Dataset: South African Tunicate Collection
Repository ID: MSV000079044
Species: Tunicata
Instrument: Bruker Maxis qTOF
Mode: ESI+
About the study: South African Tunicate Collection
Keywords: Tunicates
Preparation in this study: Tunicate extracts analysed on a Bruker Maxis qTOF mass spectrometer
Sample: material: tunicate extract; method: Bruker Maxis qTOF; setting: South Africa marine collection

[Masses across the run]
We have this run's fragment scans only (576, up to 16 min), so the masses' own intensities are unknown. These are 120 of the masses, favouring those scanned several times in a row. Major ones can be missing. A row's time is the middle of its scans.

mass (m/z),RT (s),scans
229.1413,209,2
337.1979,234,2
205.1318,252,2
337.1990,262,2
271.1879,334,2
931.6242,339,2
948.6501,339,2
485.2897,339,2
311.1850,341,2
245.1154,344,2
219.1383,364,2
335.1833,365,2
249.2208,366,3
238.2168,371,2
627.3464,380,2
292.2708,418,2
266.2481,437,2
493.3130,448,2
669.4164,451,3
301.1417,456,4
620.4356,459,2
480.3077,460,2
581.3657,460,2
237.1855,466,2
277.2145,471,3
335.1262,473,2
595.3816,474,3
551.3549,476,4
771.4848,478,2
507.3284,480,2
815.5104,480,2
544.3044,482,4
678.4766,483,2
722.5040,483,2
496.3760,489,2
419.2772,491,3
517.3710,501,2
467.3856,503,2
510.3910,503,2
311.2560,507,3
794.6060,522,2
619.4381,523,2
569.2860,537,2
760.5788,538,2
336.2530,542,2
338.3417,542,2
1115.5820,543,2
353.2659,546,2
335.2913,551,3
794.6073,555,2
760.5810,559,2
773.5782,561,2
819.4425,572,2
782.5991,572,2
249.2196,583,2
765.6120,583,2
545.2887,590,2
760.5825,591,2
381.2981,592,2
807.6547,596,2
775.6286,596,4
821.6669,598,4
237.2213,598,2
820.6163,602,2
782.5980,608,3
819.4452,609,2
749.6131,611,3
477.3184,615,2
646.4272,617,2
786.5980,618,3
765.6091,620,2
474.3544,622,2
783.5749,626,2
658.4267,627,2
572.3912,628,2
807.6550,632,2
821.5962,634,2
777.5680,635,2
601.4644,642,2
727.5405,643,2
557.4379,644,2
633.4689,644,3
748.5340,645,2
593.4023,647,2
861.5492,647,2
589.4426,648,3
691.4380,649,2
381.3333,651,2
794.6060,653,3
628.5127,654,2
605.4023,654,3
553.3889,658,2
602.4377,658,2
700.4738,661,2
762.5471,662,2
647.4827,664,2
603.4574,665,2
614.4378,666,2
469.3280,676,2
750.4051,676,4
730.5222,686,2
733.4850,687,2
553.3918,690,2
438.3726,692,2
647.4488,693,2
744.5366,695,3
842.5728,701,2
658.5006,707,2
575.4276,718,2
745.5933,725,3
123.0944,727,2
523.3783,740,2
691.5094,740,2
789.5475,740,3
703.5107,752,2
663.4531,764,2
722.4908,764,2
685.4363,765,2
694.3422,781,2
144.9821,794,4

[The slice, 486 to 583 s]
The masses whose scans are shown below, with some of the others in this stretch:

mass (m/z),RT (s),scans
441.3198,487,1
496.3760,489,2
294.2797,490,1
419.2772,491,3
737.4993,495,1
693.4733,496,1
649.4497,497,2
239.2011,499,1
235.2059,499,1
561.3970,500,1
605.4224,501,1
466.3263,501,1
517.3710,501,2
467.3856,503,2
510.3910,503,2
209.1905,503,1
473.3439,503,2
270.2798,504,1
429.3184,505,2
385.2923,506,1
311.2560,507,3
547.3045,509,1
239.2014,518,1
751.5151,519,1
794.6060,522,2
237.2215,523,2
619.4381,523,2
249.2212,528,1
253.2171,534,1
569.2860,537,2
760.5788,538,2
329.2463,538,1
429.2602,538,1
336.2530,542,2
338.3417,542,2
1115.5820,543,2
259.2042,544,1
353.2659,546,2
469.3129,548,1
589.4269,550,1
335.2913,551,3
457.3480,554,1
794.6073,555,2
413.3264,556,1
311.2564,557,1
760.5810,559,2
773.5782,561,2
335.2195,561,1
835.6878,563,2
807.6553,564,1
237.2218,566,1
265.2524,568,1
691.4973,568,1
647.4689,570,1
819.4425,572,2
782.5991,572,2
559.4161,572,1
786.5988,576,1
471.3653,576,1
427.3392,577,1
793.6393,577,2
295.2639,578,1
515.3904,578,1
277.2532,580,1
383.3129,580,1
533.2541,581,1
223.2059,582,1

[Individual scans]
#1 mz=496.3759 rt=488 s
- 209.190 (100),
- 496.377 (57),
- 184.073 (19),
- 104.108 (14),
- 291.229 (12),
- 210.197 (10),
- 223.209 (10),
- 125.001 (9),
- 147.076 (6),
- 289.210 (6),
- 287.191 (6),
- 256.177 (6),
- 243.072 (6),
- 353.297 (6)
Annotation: Ion C25H55NO6P+, likely [M+H]+ of C25H54NO6P; structure open. Confidence 0.79. Likely class: Glycerophospholipids.
Peak formulas, by exact mass:
  496.377 C25H55NO6P+ precursor
  209.190 C14H25O+
  184.073 C5H15NO4P+
  125.001 C2H6O4P+
  104.108 C5H14NO+

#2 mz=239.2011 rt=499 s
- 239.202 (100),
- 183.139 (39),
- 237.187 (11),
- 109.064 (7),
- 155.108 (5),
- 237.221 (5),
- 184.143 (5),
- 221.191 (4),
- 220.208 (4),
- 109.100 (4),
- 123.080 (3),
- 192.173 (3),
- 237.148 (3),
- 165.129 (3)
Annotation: Composition C15H27O2+; not identified further. Confidence 0.99.
Peak formulas, by exact mass:
  239.202 C15H27O2+ precursor
  221.191 C15H25O+ loss of H2O
  183.139 C11H19O2+ loss of C4H8
  165.129 C11H17O+ loss of C4H10O
  155.108 C9H15O2+ loss of C6H12
  123.080 C8H11O+
  109.100 C8H13+

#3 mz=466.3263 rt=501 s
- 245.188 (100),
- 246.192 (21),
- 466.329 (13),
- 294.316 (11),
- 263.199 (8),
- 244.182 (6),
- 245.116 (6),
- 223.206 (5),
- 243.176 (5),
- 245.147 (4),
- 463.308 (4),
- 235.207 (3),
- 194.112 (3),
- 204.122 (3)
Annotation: Best ion formula, uncertain: C23H49NO6P+. A better scan would help confirm this. Confidence 0.83.
Peak formulas, by exact mass:
  466.329 C23H49NO6P+ precursor
  294.316 C20H40N+
  245.188 C17H25O+
  243.176 C17H23O+
  223.206 C15H27O+

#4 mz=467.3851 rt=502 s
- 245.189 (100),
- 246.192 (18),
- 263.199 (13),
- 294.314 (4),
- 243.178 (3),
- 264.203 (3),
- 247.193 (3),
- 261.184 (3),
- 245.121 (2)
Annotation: Best ion formula, uncertain: C30H52NaO2+. Confidence 0.85.
Peak formulas, by exact mass:
  263.199 C15H28NaO2+

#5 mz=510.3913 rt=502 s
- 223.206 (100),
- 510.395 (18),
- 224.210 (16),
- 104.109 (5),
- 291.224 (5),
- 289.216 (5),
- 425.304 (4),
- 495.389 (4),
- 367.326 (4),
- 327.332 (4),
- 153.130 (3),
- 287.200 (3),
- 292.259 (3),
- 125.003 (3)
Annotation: Composition C26H57NO6P+; not identified further. Confidence 0.99. Likely class: Glycerophospholipids.
Peak formulas, by exact mass:
  510.395 C26H57NO6P+ precursor
  425.304 C21H46O6P+ loss of C5H11N
  223.206 C15H27O+

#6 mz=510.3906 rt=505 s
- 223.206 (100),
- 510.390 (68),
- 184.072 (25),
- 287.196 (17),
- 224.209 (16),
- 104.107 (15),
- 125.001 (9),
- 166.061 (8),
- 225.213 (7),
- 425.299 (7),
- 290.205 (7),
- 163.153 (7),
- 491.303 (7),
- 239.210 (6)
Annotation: Ion C26H57NO6P+, likely [M+H]+ of C26H56NO6P; structure open. Confidence 0.80. Likely class: Glycerophospholipids.
Peak formulas, by exact mass:
  510.390 C26H57NO6P+ precursor
  223.206 C15H27O+
  125.001 C2H6O4P+
  104.107 C5H14NO+

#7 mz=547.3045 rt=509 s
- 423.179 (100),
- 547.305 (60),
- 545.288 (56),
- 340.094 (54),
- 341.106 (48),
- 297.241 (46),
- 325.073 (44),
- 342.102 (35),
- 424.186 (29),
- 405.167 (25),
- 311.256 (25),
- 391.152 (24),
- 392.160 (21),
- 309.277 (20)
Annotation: Best ion formula, uncertain: C34H43O6+. Confidence 0.52.
Structure candidates for C34H42O6 [M+H]+, most likely first:
  COc1cc2oc3cc(O)c(O)c(CC=C(C)CCC=C(C)C)c3c(=O)c2c(O)c1CC=C(C)CCC=C(C)C: 0.15
  not listed: 0.85
Peak formulas, by exact mass:
  547.305 C34H43O6+ precursor
  423.179 C25H27O6+
  405.167 C25H25O5+
  391.152 C24H23O5+
  325.073 C18H13O6+
  311.256 C19H35O3+
  297.241 C18H33O3+

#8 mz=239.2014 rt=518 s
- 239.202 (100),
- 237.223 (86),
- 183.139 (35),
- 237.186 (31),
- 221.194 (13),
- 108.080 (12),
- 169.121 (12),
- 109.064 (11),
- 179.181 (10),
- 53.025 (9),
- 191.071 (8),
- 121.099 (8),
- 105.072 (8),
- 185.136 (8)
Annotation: Best ion formula, uncertain: C15H27O2+.

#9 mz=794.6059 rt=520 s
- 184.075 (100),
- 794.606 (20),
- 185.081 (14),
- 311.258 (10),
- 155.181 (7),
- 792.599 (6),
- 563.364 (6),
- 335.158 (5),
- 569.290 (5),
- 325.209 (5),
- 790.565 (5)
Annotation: ether phosphatidylcholine; PC O-38:5; C46H84NO7P; [M+H]+.
Peak formulas, by exact mass:
  311.258 C19H35O3+
  185.081 C9H13O4+
  155.181 C11H23+

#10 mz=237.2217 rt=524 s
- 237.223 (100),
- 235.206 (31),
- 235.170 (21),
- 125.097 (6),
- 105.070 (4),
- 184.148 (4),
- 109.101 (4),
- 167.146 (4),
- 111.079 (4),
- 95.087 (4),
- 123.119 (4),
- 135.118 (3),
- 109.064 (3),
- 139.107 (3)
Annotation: Composition C16H29O+; not identified further.

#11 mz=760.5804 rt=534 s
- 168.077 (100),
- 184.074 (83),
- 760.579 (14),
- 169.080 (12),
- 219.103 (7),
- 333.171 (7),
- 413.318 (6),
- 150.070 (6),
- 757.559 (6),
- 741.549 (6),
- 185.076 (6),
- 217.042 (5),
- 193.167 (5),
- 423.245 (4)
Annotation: Lipid: PC 34:1 (C42H82NO8P, [M+H]+). Only the total of carbons and double bonds is known.
Peak formulas, by exact mass:
  760.579 C42H83NO8P+ precursor
  333.171 C19H25O5+
  219.103 C13H15O3+
  184.074 C5H15NO4P+

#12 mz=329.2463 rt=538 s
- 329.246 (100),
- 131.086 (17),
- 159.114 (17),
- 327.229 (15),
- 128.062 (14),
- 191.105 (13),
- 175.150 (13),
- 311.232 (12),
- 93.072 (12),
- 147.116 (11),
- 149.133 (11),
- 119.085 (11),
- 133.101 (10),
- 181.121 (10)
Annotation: Composition C22H33O2+; not identified further.

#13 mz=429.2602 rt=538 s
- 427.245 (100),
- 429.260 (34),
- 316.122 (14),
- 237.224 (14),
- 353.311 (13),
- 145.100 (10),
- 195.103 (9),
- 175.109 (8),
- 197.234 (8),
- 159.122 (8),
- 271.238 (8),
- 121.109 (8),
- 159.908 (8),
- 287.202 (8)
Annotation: Formula candidates: C24H38NaO5+ 0.23; C21H37N2O7+ 0.10. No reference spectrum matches.

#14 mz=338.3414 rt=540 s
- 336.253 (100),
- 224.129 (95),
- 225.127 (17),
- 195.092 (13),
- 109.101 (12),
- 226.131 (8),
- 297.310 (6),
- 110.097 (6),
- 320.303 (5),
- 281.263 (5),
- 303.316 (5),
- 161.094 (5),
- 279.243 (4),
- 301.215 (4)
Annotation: Composition C22H44NO+; not identified further. A better scan would help confirm this. Some main peaks are unassigned, so the spectrum may be mixed.

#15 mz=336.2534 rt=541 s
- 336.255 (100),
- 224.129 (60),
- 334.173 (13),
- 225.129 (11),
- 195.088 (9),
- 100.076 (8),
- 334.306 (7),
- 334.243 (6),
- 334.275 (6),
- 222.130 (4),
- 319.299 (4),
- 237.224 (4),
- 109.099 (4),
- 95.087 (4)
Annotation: Ion C20H34NO3+, likely [M+H]+ of C20H33NO3; structure open. Confidence 0.78.
Peak formulas, by exact mass:
  336.255 C20H34NO3+ precursor
  224.129 C12H18NO3+
  100.076 C5H10NO+

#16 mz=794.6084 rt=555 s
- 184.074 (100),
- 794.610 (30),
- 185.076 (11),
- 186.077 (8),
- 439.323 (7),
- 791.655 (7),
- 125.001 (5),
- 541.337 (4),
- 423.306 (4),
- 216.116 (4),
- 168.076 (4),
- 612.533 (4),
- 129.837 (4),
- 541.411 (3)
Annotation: Level 3: PC O-38:5 | C46H84NO7P | [M+H]+. Sum composition; the individual chains are not resolved.
Peak formulas, by exact mass:
  794.610 C46H85NO7P+ precursor
  184.074 C5H15NO4P+
  125.001 C2H6O4P+

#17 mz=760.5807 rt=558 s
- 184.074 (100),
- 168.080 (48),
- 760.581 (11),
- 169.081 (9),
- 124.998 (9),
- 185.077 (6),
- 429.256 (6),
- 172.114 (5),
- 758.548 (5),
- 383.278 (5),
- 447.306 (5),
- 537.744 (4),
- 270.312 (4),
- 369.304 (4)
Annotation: [M+H]+ of PC 34:1, C42H82NO8P (rule-based lipid annotation).
Peak formulas, by exact mass:
  760.581 C42H83NO8P+ precursor
  383.278 C22H39O5+
  184.074 C5H15NO4P+
  172.114 C12H14N+
  168.080 C5H15NO3P+

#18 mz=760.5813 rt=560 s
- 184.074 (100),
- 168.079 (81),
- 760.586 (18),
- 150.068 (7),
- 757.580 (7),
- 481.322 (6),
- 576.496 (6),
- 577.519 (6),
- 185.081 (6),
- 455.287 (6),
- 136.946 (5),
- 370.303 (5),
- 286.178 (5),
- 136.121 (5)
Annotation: Ion C42H83NO8P+, likely [M+H]+ of C42H82NO8P; structure open. Confidence 0.91. Likely class: Glycerophospholipids.
Peak formulas, by exact mass:
  760.586 C42H83NO8P+ precursor
  577.519 C37H69O4+
  286.178 C11H29NO5P+
  185.081 C9H13O4+
  184.074 C5H15NO4P+
  168.079 C5H15NO3P+

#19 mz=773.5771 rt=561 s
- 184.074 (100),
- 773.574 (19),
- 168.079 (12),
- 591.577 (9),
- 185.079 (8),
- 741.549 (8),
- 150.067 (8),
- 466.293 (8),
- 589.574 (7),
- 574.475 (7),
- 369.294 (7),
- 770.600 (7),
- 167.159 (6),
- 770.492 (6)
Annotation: Ion C42H82N2O8P+, likely [M+NH4]+ of C42H78NO8P; structure open. Confidence 0.79.
Peak formulas, by exact mass:
  773.574 C42H82N2O8P+ precursor
  466.293 C22H45NO7P+
  184.074 C5H15NO4P+
  168.079 C5H15NO3P+

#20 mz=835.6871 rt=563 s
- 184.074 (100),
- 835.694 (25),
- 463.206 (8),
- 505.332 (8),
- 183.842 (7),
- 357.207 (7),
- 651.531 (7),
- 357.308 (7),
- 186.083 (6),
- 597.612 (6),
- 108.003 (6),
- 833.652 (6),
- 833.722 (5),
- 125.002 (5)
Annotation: Best ion formula, uncertain: C46H96N2O8P+. Confidence 0.82. Likely class: Glycerophospholipids.
Peak formulas, by exact mass:
  835.694 C46H96N2O8P+ precursor
  651.531 C36H76O7P+
  184.074 C5H15NO4P+

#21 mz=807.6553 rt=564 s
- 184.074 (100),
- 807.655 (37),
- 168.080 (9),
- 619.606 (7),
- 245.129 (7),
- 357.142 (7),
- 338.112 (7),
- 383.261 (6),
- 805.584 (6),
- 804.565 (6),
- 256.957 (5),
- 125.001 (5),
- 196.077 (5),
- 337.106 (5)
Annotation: Ion C44H92N2O8P+, likely [M+NH4]+ of C44H88NO8P; structure open. Confidence 0.77.
Peak formulas, by exact mass:
  807.655 C44H92N2O8P+ precursor
  619.606 C41H79O3+
  196.077 C13H10NO+
  184.074 C5H15NO4P+
  168.080 C12H10N+
  125.001 C2H6O4P+

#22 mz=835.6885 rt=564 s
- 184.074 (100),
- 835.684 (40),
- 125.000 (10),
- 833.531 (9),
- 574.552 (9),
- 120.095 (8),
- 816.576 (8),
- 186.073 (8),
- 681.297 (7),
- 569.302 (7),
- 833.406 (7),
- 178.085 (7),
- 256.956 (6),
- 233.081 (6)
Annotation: Best ion formula, uncertain: C46H96N2O8P+. Confidence 0.79.
Peak formulas, by exact mass:
  835.684 C46H96N2O8P+ precursor
  233.081 C13H13O4+
  184.074 C5H15NO4P+
  125.000 C2H6O4P+

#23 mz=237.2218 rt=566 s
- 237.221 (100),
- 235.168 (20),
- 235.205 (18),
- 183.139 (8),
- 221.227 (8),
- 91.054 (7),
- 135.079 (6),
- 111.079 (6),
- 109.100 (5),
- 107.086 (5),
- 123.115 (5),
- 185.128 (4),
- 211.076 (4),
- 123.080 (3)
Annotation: Composition C16H29O+; not identified further. A better scan would help confirm this.

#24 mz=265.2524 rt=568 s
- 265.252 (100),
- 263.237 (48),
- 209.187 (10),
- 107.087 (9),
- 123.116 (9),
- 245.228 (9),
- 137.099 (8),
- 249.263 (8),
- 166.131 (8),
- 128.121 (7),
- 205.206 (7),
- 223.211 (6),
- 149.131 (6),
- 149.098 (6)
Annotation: Best ion formula, uncertain: C18H33O+.

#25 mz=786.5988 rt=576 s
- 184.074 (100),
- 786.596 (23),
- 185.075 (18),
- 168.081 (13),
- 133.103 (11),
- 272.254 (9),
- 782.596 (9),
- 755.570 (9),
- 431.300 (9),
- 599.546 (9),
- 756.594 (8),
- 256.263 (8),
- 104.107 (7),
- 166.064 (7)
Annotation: Fragments are those of a phosphatidylcholine. Mass fits PC 36:2, C44H84NO8P, as [M+H]+.
Peak formulas, by exact mass:
  786.596 C44H85NO8P+ precursor
  756.594 C43H83NO7P+ loss of CH2O
  256.263 C16H34NO+
  184.074 C5H15NO4P+
  168.081 C12H10N+
  166.064 C5H13NO3P+
  104.107 C5H14NO+

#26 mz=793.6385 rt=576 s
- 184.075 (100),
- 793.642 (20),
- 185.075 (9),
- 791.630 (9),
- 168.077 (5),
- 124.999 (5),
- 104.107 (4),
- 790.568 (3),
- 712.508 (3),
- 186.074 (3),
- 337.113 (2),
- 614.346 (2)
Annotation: Ion C43H90N2O8P+, likely [M+NH4]+ of C43H86NO8P; structure open. Confidence 0.88. Likely class: Glycerophospholipids.
Peak formulas, by exact mass:
  793.642 C43H90N2O8P+ precursor
  104.107 C5H14NO+

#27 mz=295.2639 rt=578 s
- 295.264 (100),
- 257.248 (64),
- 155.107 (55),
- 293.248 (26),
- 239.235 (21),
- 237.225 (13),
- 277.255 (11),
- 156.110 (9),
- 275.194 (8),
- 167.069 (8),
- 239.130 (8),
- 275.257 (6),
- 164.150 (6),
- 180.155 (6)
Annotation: Best ion formula, uncertain: C19H35O2+. Confidence 0.88.
Structure candidates for C19H34O2 [M+H]+, most likely first:
  Sterculic acid, CCCCCCCCC1=C(CCCCCCCC(=O)O)C1: 0.10
  CCC(C)CC(C)CC(C)C=C(C)C1=C(C)CC(C)(O)O1: 0.05
  not listed: 0.85
Peak formulas, by exact mass:
  295.264 C19H35O2+ precursor
  277.255 C19H33O+ loss of H2O
  257.248 C16H33O2+ loss of C3H2
  155.107 C9H15O2+

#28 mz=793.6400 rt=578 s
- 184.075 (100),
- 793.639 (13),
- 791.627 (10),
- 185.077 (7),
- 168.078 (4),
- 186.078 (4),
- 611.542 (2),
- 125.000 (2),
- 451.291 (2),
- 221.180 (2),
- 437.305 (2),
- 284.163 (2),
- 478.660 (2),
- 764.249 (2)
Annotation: Ion C43H90N2O8P+, likely [M+NH4]+ of C43H86NO8P; structure open. Confidence 0.88. Likely class: Glycerophospholipids.
Peak formulas, by exact mass:
  793.639 C43H90N2O8P+ precursor
  184.075 C12H10NO+
  168.078 C5H15NO3P+

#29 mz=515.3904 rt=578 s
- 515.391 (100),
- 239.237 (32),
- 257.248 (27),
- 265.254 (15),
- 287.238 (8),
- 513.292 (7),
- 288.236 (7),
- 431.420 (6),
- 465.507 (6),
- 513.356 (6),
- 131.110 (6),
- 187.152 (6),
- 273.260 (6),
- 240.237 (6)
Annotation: Formula candidates: C33H55O2S+ 0.13. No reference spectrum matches.

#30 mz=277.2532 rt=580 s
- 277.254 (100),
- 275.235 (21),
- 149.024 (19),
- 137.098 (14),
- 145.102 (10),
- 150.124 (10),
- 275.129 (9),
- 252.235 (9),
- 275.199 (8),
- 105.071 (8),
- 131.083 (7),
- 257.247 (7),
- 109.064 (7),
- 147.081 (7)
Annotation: Best ion formula, uncertain: C19H33O+.

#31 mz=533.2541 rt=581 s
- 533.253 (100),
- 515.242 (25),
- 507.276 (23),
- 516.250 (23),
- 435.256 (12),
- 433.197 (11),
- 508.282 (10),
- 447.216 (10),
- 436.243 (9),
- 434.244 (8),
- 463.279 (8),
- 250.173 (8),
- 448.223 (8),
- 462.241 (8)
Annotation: Losses from the precursor: H2O to 515.242. No formula scored well. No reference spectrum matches.

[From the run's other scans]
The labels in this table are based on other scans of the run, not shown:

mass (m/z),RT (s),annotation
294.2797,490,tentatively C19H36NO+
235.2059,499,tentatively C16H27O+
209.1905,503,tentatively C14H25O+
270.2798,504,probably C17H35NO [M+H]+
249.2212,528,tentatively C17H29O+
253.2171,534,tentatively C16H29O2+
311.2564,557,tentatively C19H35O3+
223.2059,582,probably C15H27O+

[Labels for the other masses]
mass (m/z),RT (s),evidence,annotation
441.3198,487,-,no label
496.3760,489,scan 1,probably C25H54NO6P [M+H]+
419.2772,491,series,"probably an ethoxylated polymer, in a series 44.026 Da apart in neutral mass"
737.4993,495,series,"probably an ethoxylated polymer, in a series 44.026 Da apart in neutral mass"
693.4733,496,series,"probably an ethoxylated polymer, in a series 44.026 Da apart in neutral mass"
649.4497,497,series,"probably an ethoxylated polymer, in a series 44.026 Da apart in neutral mass"
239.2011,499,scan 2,C15H27O2+
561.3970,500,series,"probably an ethoxylated polymer, in a series 44.026 Da apart in neutral mass"
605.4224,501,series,"probably an ethoxylated polymer, in a series 44.026 Da apart in neutral mass"
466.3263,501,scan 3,tentatively C23H49NO6P+
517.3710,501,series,"probably an ethoxylated polymer, in a series 44.026 Da apart in neutral mass"
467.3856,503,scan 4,tentatively C30H52NaO2+
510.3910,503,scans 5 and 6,probably C26H56NO6P [M+H]+
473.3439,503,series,"probably an ethoxylated polymer, in a series 44.026 Da apart in neutral mass"
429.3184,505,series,"probably an ethoxylated polymer, in a series 44.026 Da apart in neutral mass"
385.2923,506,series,"probably an ethoxylated polymer, in a series 44.026 Da apart in neutral mass"
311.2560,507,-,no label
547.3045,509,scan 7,tentatively C34H43O6+
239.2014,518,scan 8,tentatively C15H27O2+
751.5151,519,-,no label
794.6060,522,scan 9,"PC O-38:5, C46H84NO7P [M+H]+"
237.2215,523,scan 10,probably C16H29O+
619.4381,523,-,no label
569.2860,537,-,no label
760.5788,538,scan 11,"PC 34:1, C42H82NO8P [M+H]+"
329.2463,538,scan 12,probably C22H33O2+
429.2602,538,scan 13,no label
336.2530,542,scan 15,probably C20H33NO3 [M+H]+
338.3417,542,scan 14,probably C22H44NO+ (the spectrum may be mixed)
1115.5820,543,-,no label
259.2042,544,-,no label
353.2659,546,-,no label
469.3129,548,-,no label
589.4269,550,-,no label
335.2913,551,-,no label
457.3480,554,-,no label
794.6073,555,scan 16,"PC O-38:5, C46H84NO7P [M+H]+"
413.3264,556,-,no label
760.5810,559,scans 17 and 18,"PC 34:1, C42H82NO8P [M+H]+"
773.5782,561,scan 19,probably C42H78NO8P [M+NH4]+
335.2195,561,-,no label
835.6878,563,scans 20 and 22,tentatively C46H96N2O8P+
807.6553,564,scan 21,probably C44H88NO8P [M+NH4]+
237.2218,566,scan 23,probably C16H29O+
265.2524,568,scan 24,tentatively C18H33O+
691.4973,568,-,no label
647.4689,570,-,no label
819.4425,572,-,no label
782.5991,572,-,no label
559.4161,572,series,"probably an ethoxylated polymer, in a series 44.026 Da apart in neutral mass"
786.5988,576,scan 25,"PC 36:2, C44H84NO8P [M+H]+"
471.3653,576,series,"probably an ethoxylated polymer, in a series 44.026 Da apart in neutral mass"
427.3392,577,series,"probably an ethoxylated polymer, in a series 44.026 Da apart in neutral mass"
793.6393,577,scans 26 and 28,probably C43H86NO8P [M+NH4]+
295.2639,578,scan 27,tentatively C19H35O2+
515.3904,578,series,"probably an ethoxylated polymer, in a series 44.026 Da apart in neutral mass"
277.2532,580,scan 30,tentatively C19H33O+
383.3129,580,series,"probably an ethoxylated polymer, in a series 44.026 Da apart in neutral mass"
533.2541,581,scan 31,no label